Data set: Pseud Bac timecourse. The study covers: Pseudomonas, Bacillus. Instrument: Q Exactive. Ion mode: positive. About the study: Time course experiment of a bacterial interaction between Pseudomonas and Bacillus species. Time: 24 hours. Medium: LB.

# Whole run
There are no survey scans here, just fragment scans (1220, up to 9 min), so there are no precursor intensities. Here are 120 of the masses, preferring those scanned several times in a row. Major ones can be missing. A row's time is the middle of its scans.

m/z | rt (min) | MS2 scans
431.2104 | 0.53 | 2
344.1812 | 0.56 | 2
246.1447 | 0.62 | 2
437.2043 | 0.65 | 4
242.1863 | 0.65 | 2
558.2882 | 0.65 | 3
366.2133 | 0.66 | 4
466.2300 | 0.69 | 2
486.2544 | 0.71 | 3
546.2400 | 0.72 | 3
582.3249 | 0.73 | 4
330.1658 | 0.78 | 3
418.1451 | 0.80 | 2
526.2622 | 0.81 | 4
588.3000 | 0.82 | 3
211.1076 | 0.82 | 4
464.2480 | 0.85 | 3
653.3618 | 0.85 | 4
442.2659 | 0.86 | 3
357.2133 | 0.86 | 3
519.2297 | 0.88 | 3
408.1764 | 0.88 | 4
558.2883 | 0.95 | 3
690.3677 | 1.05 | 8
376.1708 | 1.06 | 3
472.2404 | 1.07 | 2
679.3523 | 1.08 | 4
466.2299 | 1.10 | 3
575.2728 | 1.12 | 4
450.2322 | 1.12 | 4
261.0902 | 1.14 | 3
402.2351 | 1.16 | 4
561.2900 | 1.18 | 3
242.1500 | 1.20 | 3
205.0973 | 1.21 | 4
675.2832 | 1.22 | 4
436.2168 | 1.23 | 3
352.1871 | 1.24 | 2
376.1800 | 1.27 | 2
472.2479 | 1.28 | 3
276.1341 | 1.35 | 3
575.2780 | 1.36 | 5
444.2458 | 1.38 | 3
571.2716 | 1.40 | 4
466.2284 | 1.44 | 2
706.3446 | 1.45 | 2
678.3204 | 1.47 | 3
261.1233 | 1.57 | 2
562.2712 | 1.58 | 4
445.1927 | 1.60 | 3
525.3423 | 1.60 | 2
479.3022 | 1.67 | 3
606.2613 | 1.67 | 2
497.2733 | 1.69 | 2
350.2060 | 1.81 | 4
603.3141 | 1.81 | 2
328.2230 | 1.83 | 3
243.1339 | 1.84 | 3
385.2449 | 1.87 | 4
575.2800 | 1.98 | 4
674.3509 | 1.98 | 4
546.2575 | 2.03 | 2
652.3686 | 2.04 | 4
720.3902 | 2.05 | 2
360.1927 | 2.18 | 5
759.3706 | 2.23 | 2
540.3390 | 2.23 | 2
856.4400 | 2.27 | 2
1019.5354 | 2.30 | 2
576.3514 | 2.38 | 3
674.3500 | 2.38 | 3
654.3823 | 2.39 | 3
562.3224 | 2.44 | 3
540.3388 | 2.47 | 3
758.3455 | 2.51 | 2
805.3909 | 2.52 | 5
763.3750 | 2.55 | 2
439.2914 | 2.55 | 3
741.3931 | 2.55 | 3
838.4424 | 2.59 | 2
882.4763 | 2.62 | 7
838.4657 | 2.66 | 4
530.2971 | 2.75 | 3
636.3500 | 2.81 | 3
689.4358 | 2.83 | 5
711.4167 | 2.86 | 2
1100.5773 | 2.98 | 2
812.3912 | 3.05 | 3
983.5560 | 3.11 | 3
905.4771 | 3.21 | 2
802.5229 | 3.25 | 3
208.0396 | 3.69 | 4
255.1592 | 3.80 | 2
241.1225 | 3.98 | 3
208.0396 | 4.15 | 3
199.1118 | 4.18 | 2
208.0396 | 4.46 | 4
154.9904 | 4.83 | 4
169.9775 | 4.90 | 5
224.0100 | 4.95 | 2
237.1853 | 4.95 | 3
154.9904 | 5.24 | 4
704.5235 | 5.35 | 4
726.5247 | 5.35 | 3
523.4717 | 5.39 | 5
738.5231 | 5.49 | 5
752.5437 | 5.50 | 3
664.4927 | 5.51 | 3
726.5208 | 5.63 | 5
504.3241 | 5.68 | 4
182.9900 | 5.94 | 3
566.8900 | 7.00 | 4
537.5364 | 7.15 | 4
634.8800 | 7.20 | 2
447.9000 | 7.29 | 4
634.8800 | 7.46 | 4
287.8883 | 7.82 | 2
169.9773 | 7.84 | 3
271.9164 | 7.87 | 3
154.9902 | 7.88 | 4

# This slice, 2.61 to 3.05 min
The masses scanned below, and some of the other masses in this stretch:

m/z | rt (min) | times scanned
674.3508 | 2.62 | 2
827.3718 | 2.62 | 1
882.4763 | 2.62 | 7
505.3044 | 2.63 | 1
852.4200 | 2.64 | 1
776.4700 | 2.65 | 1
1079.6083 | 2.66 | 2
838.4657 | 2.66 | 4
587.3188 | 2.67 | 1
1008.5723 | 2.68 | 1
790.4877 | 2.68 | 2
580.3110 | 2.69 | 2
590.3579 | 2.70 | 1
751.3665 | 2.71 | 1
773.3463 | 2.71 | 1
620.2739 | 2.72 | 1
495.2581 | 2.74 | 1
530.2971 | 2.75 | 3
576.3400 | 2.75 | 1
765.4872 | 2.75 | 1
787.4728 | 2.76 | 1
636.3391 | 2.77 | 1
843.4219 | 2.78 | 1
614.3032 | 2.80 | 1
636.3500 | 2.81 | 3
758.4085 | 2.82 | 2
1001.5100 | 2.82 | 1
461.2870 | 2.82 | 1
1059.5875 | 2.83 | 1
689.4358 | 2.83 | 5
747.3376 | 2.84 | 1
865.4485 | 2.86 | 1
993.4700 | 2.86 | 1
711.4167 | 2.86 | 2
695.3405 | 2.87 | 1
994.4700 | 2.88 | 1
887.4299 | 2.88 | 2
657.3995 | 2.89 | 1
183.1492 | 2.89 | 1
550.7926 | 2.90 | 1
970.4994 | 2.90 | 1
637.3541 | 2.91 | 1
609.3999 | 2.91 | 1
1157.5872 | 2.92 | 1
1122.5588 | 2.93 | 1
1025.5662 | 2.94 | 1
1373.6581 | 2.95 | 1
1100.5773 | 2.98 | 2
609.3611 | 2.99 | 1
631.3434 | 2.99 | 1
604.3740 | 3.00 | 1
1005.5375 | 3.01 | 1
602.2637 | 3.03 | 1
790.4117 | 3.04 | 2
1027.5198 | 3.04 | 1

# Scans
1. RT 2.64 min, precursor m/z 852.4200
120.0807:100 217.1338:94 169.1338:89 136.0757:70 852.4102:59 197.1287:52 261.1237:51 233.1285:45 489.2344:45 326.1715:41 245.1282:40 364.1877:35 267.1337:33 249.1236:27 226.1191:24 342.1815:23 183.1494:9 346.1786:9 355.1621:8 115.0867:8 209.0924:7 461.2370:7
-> By mass alone: 169.1338 C9H17N2O+, 136.0757 C8H10NO+, 120.0807 C8H10N+, 115.0867 C5H11N2O+. Often a marker: 136.0757 (tyrosine immonium), 120.0807 (phenylalanine immonium); isomers are possible.

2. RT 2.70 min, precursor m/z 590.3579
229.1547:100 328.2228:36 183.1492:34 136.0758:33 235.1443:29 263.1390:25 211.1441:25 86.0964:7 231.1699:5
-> Likely formula C30H47N5O7 ([M+H]+, ion C30H48N5O7+). (p = 0.81).
Annotated peaks:
- m/z 86.0964 C5H12N+
- m/z 136.0758 C8H10NO+
- m/z 183.1492 C10H19N2O+
- m/z 211.1441 C11H19N2O2+
- m/z 229.1547 C11H21N2O3+
- m/z 231.1699 C11H23N2O3+
- m/z 235.1443 C13H19N2O2+
- m/z 263.1390 C14H19N2O3+
- m/z 328.2228 C16H30N3O4+
Structure candidates for C30H47N5O7 [M+H]+, most likely first:
- CC(C)CC(NC(=O)C1CCCN1C(=O)C(NC(=O)C(N)Cc1ccc(O)cc1)C(C)C)C(=O)NC(C(=O)O)C(C)C (in silico), p=0.06
- CCC(C)C(NC(=O)C1CCCN1C(=O)C(NC(=O)C(N)Cc1ccc(O)cc1)C(C)C)C(=O)NC(C(=O)O)C(C)C (in silico), p=0.04
- not listed, p=0.90

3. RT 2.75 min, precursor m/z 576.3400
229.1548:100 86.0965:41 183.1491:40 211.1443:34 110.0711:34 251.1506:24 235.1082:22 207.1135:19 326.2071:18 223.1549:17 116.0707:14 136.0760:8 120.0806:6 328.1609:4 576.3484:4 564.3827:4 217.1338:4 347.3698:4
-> Ion formula probably C29H46N5O7+. (p = 0.68).
Annotated peaks:
- m/z 86.0965 C5H12N+
- m/z 110.0711 C5H8N3+
- m/z 116.0707 C5H10NO2+
- m/z 120.0806 C8H10N+
- m/z 136.0760 C8H10NO+
- m/z 183.1491 C10H19N2O+
- m/z 207.1135 C11H15N2O2+
- m/z 211.1443 C11H19N2O2+
- m/z 229.1548 C11H21N2O3+
- m/z 235.1082 C12H15N2O3+
- m/z 251.1506 C12H19N4O2+
- m/z 326.2071 C16H28N3O4+
- m/z 328.1609 C13H22N5O5+

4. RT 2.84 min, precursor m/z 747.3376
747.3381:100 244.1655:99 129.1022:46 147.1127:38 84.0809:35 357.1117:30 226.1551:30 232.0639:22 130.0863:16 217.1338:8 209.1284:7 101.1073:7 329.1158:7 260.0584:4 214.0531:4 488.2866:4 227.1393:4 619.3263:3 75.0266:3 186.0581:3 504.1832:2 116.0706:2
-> By mass alone: 147.1127 C6H15N2O2+, 130.0863 C6H12NO2+, 129.1022 C6H13N2O+, 101.1073 C5H13N2+, 84.0809 C5H10N+. Often a marker: 84.0809 (lysine or pipecolate immonium); isomers are possible.

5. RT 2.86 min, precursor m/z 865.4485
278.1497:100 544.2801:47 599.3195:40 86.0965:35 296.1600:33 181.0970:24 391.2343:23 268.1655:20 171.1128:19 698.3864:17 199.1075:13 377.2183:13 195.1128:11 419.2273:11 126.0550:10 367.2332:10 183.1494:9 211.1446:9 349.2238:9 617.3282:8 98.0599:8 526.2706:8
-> By mass alone: 126.0550 C6H8NO2+, 86.0965 C5H12N+. Often a marker: 86.0965 (leucine or isoleucine immonium); isomers are possible.

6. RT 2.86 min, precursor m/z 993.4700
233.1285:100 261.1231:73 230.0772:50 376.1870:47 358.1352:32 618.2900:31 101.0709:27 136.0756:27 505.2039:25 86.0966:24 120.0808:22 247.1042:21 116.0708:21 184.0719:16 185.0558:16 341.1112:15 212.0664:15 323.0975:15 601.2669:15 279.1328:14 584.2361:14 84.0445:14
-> Likely formula C47H64N10O14 ([M+H]+, ion C47H65N10O14+). (p = 0.72).
Annotated peaks:
- m/z 84.0445 C4H6NO+
- m/z 86.0966 C5H12N+
- m/z 101.0709 C4H9N2O+
- m/z 116.0708 C5H10NO2+
- m/z 120.0808 C8H10N+
- m/z 136.0756 C8H10NO+
- m/z 184.0719 C7H10N3O3+
- m/z 185.0558 C7H9N2O4+
- m/z 212.0664 C8H10N3O4+
- m/z 230.0772 C8H12N3O5+
- m/z 233.1285 C13H17N2O2+
- m/z 261.1231 C14H17N2O3+

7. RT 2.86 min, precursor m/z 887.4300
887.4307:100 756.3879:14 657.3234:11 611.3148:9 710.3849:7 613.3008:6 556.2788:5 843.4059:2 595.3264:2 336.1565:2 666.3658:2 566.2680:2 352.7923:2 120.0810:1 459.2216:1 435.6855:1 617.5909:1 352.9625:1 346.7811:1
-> Ion formula probably C42H63N8O11S+. Another ion of the same compound would help confirm this. (p = 0.58).
Annotated peaks:
- m/z 120.0810 C8H10N+
- m/z 566.2680 C31H40N3O5S+
- m/z 843.4059 C40H59N8O10S+ loss of C2H4O
- m/z 887.4307 C42H63N8O11S+ precursor

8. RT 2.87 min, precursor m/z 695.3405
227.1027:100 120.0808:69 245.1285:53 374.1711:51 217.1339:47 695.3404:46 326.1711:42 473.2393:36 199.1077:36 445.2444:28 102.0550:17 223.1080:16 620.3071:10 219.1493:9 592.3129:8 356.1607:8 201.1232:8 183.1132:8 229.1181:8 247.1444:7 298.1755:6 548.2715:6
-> Likely formula C35H46N6O9 ([M+H]+, ion C35H47N6O9+). (p = 0.89). Likely class: Polypeptides. This scan alone may not settle the call.
Annotated peaks:
- m/z 102.0550 C4H8NO2+
- m/z 120.0808 C8H10N+
- m/z 183.1132 C9H15N2O2+
- m/z 199.1077 C9H15N2O3+
- m/z 201.1232 C9H17N2O3+
- m/z 217.1339 C13H17N2O+
- m/z 219.1493 C13H19N2O+
- m/z 223.1080 C11H15N2O3+
- m/z 227.1027 C10H15N2O4+
- m/z 229.1181 C10H17N2O4+
- m/z 245.1285 C14H17N2O2+
- m/z 247.1444 C14H19N2O2+
- m/z 298.1755 C14H24N3O4+
- m/z 326.1711 C15H24N3O5+
- m/z 356.1607 C19H22N3O4+
- m/z 374.1711 C19H24N3O5+
- m/z 473.2393 C24H33N4O6+
- m/z 548.2715 C26H38N5O8+
- m/z 592.3129 C32H42N5O6+
- m/z 620.3071 C33H42N5O7+ loss of C2H5NO2
- m/z 695.3404 C35H47N6O9+ precursor
Structure candidates for C35H46N6O9 [M+H]+, most likely first:
- CC(C)C(NC(=O)C(CCC(=O)O)NC(=O)C1CCCN1C(=O)C(N)Cc1ccccc1)C(=O)NC(Cc1ccccc1)C(=O)NCC(=O)O (in silico), p=0.17
- not listed, p=0.83

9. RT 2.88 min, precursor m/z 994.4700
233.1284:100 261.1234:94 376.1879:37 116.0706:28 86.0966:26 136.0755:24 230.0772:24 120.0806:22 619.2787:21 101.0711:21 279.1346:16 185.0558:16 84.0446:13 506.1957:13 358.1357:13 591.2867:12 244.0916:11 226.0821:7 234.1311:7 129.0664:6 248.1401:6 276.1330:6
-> Ion formula probably C47H65N10O14+. What was isolated is the M+1 isotope of that ion. (p = 0.75)

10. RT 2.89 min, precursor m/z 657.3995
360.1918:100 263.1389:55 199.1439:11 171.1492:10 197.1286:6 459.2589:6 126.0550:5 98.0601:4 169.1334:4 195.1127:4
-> [M+H]+ of C34H52N6O7; probably CC(C)C(N)C(=O)NC(C(=O)NC(C(=O)N1CCCC1C(=O)N1CCCC1C(=O)NC(Cc1ccccc1)C(=O)O)C(C)C)C(C)C or a near isomer. (p = 0.72). Likely class: Polypeptides.
Annotated peaks:
- m/z 98.0601 C5H8NO+
- m/z 126.0550 C6H8NO2+
- m/z 169.1334 C9H17N2O+
- m/z 171.1492 C9H19N2O+
- m/z 197.1286 C10H17N2O2+
- m/z 199.1439 C10H19N2O2+
- m/z 263.1389 C14H19N2O3+
- m/z 360.1918 C19H26N3O4+
- m/z 459.2589 C24H35N4O5+

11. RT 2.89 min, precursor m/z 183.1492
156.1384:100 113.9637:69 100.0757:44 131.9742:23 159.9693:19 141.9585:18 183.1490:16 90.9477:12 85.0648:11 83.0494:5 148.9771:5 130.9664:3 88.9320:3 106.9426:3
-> Likely formula C10H18N2O ([M+H]+, ion C10H19N2O+). This scan alone may not settle the call. (p = 0.93).
Annotated peaks:
- m/z 83.0494 C5H7O+
- m/z 85.0648 C5H9O+ loss of C5H10N2
- m/z 100.0757 C5H10NO+ loss of C5H9N
- m/z 156.1384 C9H18NO+ loss of HCN
- m/z 183.1490 C10H19N2O+ precursor

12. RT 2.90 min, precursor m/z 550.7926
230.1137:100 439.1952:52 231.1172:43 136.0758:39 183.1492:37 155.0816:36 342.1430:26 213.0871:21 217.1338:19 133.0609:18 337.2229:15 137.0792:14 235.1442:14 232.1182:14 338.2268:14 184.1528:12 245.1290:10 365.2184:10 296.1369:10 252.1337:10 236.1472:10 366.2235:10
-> By mass alone: 155.0816 C7H11N2O2+, 136.0758 C8H10NO+. Often a marker: 136.0758 (tyrosine immonium); isomers are possible.

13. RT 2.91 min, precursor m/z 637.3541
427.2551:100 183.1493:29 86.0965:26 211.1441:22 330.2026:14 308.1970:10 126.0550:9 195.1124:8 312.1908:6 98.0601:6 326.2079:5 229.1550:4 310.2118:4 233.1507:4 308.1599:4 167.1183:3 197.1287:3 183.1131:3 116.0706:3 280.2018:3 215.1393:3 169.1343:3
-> Likely formula C30H48N6O9 ([M+H]+, ion C30H49N6O9+). (p = 0.97). Likely class: Polypeptides.
Annotated peaks:
- m/z 86.0965 C5H12N+
- m/z 98.0601 C5H8NO+
- m/z 126.0550 C6H8NO2+
- m/z 183.1493 C10H19N2O+
- m/z 195.1124 C10H15N2O2+
- m/z 211.1441 C11H19N2O2+
- m/z 229.1550 C11H21N2O3+
- m/z 308.1970 C16H26N3O3+
- m/z 310.2118 C16H28N3O3+
- m/z 326.2079 C16H28N3O4+
- m/z 330.2026 C15H28N3O5+
- m/z 427.2551 C20H35N4O6+
Structure candidates for C30H48N6O9 [M+H]+, most likely first:
- CCC(C)C(NC(=O)C1CCCN1C(=O)C1CCCN1C(=O)C(NC(=O)C1CCC(=O)N1)C(C)C)C(=O)NC(C(=O)O)C(C)O (in silico), p=0.07
- CC(C)CC(NC(=O)C1CCCN1C(=O)C1CCCN1C(=O)C(NC(=O)C1CCC(=O)N1)C(C)C)C(=O)NC(C(=O)O)C(C)O (in silico), p=0.07
- not listed, p=0.86

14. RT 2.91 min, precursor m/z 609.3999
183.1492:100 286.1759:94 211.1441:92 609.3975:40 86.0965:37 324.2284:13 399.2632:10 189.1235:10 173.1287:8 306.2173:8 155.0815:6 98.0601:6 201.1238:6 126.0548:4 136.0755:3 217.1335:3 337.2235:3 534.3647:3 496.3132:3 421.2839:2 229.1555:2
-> Likely formula C30H52N6O7 ([M+H]+, ion C30H53N6O7+). (p = 0.95). Likely class: Polypeptides.
Annotated peaks:
- m/z 86.0965 C5H12N+
- m/z 98.0601 C5H8NO+
- m/z 155.0815 C7H11N2O2+
- m/z 173.1287 C8H17N2O2+
- m/z 183.1492 C10H19N2O+
- m/z 189.1235 C8H17N2O3+
- m/z 201.1238 C9H17N2O3+
- m/z 211.1441 C11H19N2O2+
- m/z 286.1759 C13H24N3O4+
- m/z 306.2173 C17H28N3O2+
- m/z 324.2284 C17H30N3O3+
- m/z 399.2632 C24H35N2O3+
- m/z 609.3975 C30H53N6O7+ precursor

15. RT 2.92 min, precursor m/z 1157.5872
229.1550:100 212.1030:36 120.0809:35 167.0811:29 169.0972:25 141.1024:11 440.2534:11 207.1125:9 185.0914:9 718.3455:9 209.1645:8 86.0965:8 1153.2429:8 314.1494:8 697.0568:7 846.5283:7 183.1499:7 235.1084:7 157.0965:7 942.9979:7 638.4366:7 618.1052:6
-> By mass alone: 169.0972 C8H13N2O2+, 141.1024 C7H13N2O+, 120.0809 C8H10N+, 86.0965 C5H12N+. Often a marker: 120.0809 (phenylalanine immonium); isomers are possible.

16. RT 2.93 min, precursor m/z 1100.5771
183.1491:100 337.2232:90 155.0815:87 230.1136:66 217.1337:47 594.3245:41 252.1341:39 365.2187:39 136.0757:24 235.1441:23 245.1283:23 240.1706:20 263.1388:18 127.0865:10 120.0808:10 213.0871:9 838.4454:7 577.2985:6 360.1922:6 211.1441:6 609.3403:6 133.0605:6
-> Tentatively CCC(C)C(NC(=O)C1CCCN1C(=O)CNC(=O)C1CCCN1C(=O)C(Cc1ccccc1)NC(=O)C1CCCN1C(=O)C(Cc1ccc(O)cc1)NC(=O)C(N)C(C)C)C(=O)N1CCCC1C(=O)NC(CC(N)=O)C(=O)O or a related isomer (C55H77N11O13, [M+H]+). (p = 0.51). Likely class: Carboxylic acids and derivatives.
Annotated peaks:
- m/z 120.0808 C8H10N+
- m/z 127.0865 C6H11N2O+
- m/z 133.0605 C4H9N2O3+
- m/z 136.0757 C8H10NO+
- m/z 155.0815 C7H11N2O2+
- m/z 183.1491 C10H19N2O+
- m/z 211.1441 C11H19N2O2+
- m/z 213.0871 C9H13N2O4+
- m/z 217.1337 C13H17N2O+
- m/z 230.1136 C9H16N3O4+
- m/z 235.1441 C13H19N2O2+
- m/z 240.1706 C12H22N3O2+
- m/z 245.1283 C14H17N2O2+
- m/z 252.1341 C12H18N3O3+
- m/z 263.1388 C14H19N2O3+
Structure candidates for C55H77N11O13 [M+H]+, most likely first:
- CCC(C)C(NC(=O)C1CCCN1C(=O)CNC(=O)C1CCCN1C(=O)C(Cc1ccccc1)NC(=O)C1CCCN1C(=O)C(Cc1ccc(O)cc1)NC(=O)C(N)C(C)C)C(=O)N1CCCC1C(=O)NC(CC(N)=O)C(=O)O, p=0.20
- not listed, p=0.80

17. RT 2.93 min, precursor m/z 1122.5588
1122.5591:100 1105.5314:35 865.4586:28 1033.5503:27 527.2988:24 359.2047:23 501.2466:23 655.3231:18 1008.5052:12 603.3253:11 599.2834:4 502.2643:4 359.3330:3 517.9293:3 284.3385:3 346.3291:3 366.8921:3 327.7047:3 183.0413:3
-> Elutes with scan 16, and together they fit one molecule, C55H77N11O13, as [M+H]+ there and [M+Na]+ here. That would make the ion C55H77N11NaO13+.
Annotated peaks:
- m/z 346.3291 C16H40N7O+
- m/z 1105.5314 C55H74N10NaO13+ loss of NH3
- m/z 1122.5591 C55H77N11NaO13+ precursor

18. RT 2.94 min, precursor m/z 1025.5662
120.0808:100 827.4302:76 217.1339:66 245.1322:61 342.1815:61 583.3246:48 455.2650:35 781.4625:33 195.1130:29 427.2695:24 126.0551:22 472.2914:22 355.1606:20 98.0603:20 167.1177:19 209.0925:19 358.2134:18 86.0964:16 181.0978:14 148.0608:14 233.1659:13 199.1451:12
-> Ion formula probably C50H77N10O13+. (p = 0.53).
Annotated peaks:
- m/z 86.0964 C5H12N+
- m/z 98.0603 C5H8NO+
- m/z 120.0808 C8H10N+
- m/z 126.0551 C6H8NO2+
- m/z 148.0608 C5H10NO4+
- m/z 167.1177 C9H15N2O+
- m/z 181.0978 C9H13N2O2+
- m/z 195.1130 C10H15N2O2+
- m/z 199.1451 C10H19N2O2+
- m/z 209.0925 C10H13N2O3+
- m/z 217.1339 C13H17N2O+
- m/z 233.1659 C14H21N2O+
- m/z 342.1815 C19H24N3O3+
- m/z 358.2134 C20H28N3O3+

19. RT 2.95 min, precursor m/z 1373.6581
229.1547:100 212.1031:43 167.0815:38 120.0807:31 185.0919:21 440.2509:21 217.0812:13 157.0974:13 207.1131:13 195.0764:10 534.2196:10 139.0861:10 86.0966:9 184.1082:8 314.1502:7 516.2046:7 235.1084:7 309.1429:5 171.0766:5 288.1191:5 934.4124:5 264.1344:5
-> By mass alone: 157.0974 C7H13N2O2+, 120.0807 C8H10N+, 86.0966 C5H12N+. Often a marker: 120.0807 (phenylalanine immonium); isomers are possible.

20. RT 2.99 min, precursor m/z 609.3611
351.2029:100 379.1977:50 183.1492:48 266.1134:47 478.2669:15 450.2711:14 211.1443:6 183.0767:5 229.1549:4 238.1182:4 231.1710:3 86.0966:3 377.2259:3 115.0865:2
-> Likely formula C29H48N6O8 ([M+H]+, ion C29H49N6O8+). (p = 0.86).
Annotated peaks:
- m/z 183.0767 C8H11N2O3+
- m/z 183.1492 C10H19N2O+
- m/z 211.1443 C11H19N2O2+
- m/z 266.1134 C12H16N3O4+
- m/z 379.1977 C18H27N4O5+
- m/z 450.2711 C22H36N5O5+
- m/z 478.2669 C23H36N5O6+

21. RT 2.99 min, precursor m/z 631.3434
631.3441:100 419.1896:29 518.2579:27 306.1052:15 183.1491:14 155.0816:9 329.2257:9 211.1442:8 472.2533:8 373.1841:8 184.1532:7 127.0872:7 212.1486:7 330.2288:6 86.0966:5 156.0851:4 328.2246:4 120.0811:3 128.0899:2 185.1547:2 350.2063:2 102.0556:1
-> Appears at about the same time as scan 20, and the two masses fit one molecule, C29H48N6O8, as [M+H]+ there and [M+Na]+ here. So this ion is probably C29H48N6NaO8+.
Annotated peaks:
- m/z 86.0966 C5H12N+
- m/z 102.0556 C4H8NO2+
- m/z 120.0811 C8H10N+
- m/z 127.0872 C6H11N2O+
- m/z 155.0816 C7H11N2O2+
- m/z 183.1491 C10H19N2O+
- m/z 184.1532 C6H19N5Na+
- m/z 211.1442 C11H19N2O2+
- m/z 212.1486 C7H19N5NaO+
- m/z 518.2579 C23H37N5NaO7+
- m/z 631.3441 C29H48N6NaO8+ precursor

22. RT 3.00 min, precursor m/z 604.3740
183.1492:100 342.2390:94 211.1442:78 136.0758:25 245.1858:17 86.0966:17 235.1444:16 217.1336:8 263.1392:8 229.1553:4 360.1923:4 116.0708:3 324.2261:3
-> Likely formula C31H49N5O7 ([M+H]+, ion C31H50N5O7+). (p = 0.90).
Annotated peaks:
- m/z 86.0966 C5H12N+
- m/z 136.0758 C8H10NO+
- m/z 183.1492 C10H19N2O+
- m/z 211.1442 C11H19N2O2+
- m/z 217.1336 C13H17N2O+
- m/z 229.1553 C11H21N2O3+
- m/z 235.1444 C13H19N2O2+
- m/z 245.1858 C12H25N2O3+
- m/z 263.1392 C14H19N2O3+
- m/z 342.2390 C17H32N3O4+

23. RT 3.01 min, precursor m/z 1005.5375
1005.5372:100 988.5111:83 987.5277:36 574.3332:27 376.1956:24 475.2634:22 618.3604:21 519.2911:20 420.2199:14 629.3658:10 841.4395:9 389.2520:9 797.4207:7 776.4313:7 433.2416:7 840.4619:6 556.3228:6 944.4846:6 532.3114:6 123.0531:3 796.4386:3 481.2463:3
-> Ion formula probably C48H74N10NaO12+. (p = 0.63).
Annotated peaks:
- m/z 944.4846 C46H67N9NaO11+ loss of C2H7NO
- m/z 987.5277 C48H72N10NaO11+ loss of H2O
- m/z 988.5111 C48H71N9NaO12+ loss of NH3
- m/z 1005.5372 C48H74N10NaO12+ precursor

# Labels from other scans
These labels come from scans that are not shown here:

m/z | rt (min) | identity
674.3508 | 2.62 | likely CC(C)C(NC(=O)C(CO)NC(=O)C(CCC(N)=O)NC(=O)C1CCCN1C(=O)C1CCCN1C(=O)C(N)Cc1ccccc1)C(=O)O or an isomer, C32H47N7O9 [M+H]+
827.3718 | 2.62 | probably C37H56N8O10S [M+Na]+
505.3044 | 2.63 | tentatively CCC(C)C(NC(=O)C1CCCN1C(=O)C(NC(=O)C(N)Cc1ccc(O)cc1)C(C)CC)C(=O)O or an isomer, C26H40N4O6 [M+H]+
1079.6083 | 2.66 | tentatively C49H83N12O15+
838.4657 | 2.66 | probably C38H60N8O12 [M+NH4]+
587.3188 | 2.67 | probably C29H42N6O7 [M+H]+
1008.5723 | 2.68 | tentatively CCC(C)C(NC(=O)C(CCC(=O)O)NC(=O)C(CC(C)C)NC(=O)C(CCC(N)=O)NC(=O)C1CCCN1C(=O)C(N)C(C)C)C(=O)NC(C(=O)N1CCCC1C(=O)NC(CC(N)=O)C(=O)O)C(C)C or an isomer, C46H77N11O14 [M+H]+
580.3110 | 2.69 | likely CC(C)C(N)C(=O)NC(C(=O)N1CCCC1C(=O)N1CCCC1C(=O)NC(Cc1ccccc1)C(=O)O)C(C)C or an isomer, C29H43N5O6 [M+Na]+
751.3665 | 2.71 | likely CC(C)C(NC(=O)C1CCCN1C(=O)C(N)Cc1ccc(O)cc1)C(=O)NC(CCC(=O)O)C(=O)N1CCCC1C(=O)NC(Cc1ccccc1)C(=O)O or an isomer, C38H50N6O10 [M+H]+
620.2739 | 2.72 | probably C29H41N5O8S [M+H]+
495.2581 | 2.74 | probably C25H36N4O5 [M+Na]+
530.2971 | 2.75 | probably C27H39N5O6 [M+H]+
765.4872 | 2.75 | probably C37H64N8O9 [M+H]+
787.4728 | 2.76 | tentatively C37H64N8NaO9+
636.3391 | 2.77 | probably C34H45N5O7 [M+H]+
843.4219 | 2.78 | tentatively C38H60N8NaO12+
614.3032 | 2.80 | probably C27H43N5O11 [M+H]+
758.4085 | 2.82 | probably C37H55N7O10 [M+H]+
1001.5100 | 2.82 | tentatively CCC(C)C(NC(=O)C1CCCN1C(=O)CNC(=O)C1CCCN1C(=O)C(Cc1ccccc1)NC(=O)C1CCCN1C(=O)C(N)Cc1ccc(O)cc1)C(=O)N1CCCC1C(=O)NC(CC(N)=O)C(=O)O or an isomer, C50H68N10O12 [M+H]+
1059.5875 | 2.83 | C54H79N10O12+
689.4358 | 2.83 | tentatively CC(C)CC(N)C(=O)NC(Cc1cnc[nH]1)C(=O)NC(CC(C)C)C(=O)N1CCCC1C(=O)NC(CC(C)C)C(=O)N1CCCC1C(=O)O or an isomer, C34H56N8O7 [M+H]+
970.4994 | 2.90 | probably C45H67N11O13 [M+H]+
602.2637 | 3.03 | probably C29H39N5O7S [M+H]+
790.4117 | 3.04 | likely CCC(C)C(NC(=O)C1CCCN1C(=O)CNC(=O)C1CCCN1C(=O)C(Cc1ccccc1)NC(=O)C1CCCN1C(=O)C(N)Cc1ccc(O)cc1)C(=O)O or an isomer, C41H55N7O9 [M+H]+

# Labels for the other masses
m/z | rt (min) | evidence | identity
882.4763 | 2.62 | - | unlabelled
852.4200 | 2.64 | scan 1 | unlabelled
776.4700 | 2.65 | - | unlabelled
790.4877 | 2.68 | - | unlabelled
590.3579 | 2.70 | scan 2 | probably C30H47N5O7 [M+H]+
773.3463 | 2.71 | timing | probably [M+Na]+ of the molecule that gives 751.3665 (C38H50N6O10)
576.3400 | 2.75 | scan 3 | tentatively C29H46N5O7+
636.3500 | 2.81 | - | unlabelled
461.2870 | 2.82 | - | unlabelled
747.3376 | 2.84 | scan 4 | unlabelled
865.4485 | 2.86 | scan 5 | unlabelled
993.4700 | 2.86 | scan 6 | probably C47H64N10O14 [M+H]+
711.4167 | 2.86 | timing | probably [M+Na]+ of the molecule that gives 689.4358 (C34H56N8O7)
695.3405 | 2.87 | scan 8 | probably C35H46N6O9 [M+H]+
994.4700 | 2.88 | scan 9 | perhaps an isotope peak of C47H65N10O14+
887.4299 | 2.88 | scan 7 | tentatively C42H63N8O11S+
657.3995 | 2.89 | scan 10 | likely CC(C)C(N)C(=O)NC(C(=O)NC(C(=O)N1CCCC1C(=O)N1CCCC1C(=O)NC(Cc1ccccc1)C(=O)O)C(C)C)C(C)C or an isomer, C34H52N6O7 [M+H]+
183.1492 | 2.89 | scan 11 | probably C10H18N2O [M+H]+
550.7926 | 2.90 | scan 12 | unlabelled
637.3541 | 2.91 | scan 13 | probably C30H48N6O9 [M+H]+
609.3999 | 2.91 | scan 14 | probably C30H52N6O7 [M+H]+
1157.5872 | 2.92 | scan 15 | unlabelled
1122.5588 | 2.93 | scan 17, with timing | probably [M+Na]+ of the molecule that gives 1100.5773 (C55H77N11O13)
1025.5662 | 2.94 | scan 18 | tentatively C50H77N10O13+
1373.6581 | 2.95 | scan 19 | unlabelled
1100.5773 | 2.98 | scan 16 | tentatively CCC(C)C(NC(=O)C1CCCN1C(=O)CNC(=O)C1CCCN1C(=O)C(Cc1ccccc1)NC(=O)C1CCCN1C(=O)C(Cc1ccc(O)cc1)NC(=O)C(N)C(C)C)C(=O)N1CCCC1C(=O)NC(CC(N)=O)C(=O)O or an isomer, C55H77N11O13 [M+H]+
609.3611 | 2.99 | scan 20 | probably C29H48N6O8 [M+H]+
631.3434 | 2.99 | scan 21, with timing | probably [M+Na]+ of the molecule that gives 609.3611 (C29H48N6O8)
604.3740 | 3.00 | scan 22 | probably C31H49N5O7 [M+H]+
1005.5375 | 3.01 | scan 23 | tentatively C48H74N10NaO12+
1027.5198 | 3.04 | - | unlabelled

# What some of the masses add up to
- At 2.71 min, 2 masses probably come from one molecule, likely CC(C)C(NC(=O)C1CCCN1C(=O)C(N)Cc1ccc(O)cc1)C(=O)NC(CCC(=O)O)C(=O)N1CCCC1C(=O)NC(Cc1ccccc1)C(=O)O or an isomer (C38H50N6O10): 751.3665 [M+H]+ and 773.3463 [M+Na]+.
- At 2.83 min, 2 masses probably come from one molecule, tentatively CC(C)CC(N)C(=O)NC(Cc1cnc[nH]1)C(=O)NC(CC(C)C)C(=O)N1CCCC1C(=O)NC(CC(C)C)C(=O)N1CCCC1C(=O)O or an isomer (C34H56N8O7): 689.4358 [M+H]+ and 711.4167 [M+Na]+.
- At 2.98 min, 2 masses probably come from one molecule, tentatively CCC(C)C(NC(=O)C1CCCN1C(=O)CNC(=O)C1CCCN1C(=O)C(Cc1ccccc1)NC(=O)C1CCCN1C(=O)C(Cc1ccc(O)cc1)NC(=O)C(N)C(C)C)C(=O)N1CCCC1C(=O)NC(CC(N)=O)C(=O)O or an isomer (C55H77N11O13): 1100.5773 [M+H]+ and 1122.5588 [M+Na]+.
- At 2.99 min, 2 masses probably come from one molecule, C29H48N6O8: 609.3611 [M+H]+ and 631.3434 [M+Na]+.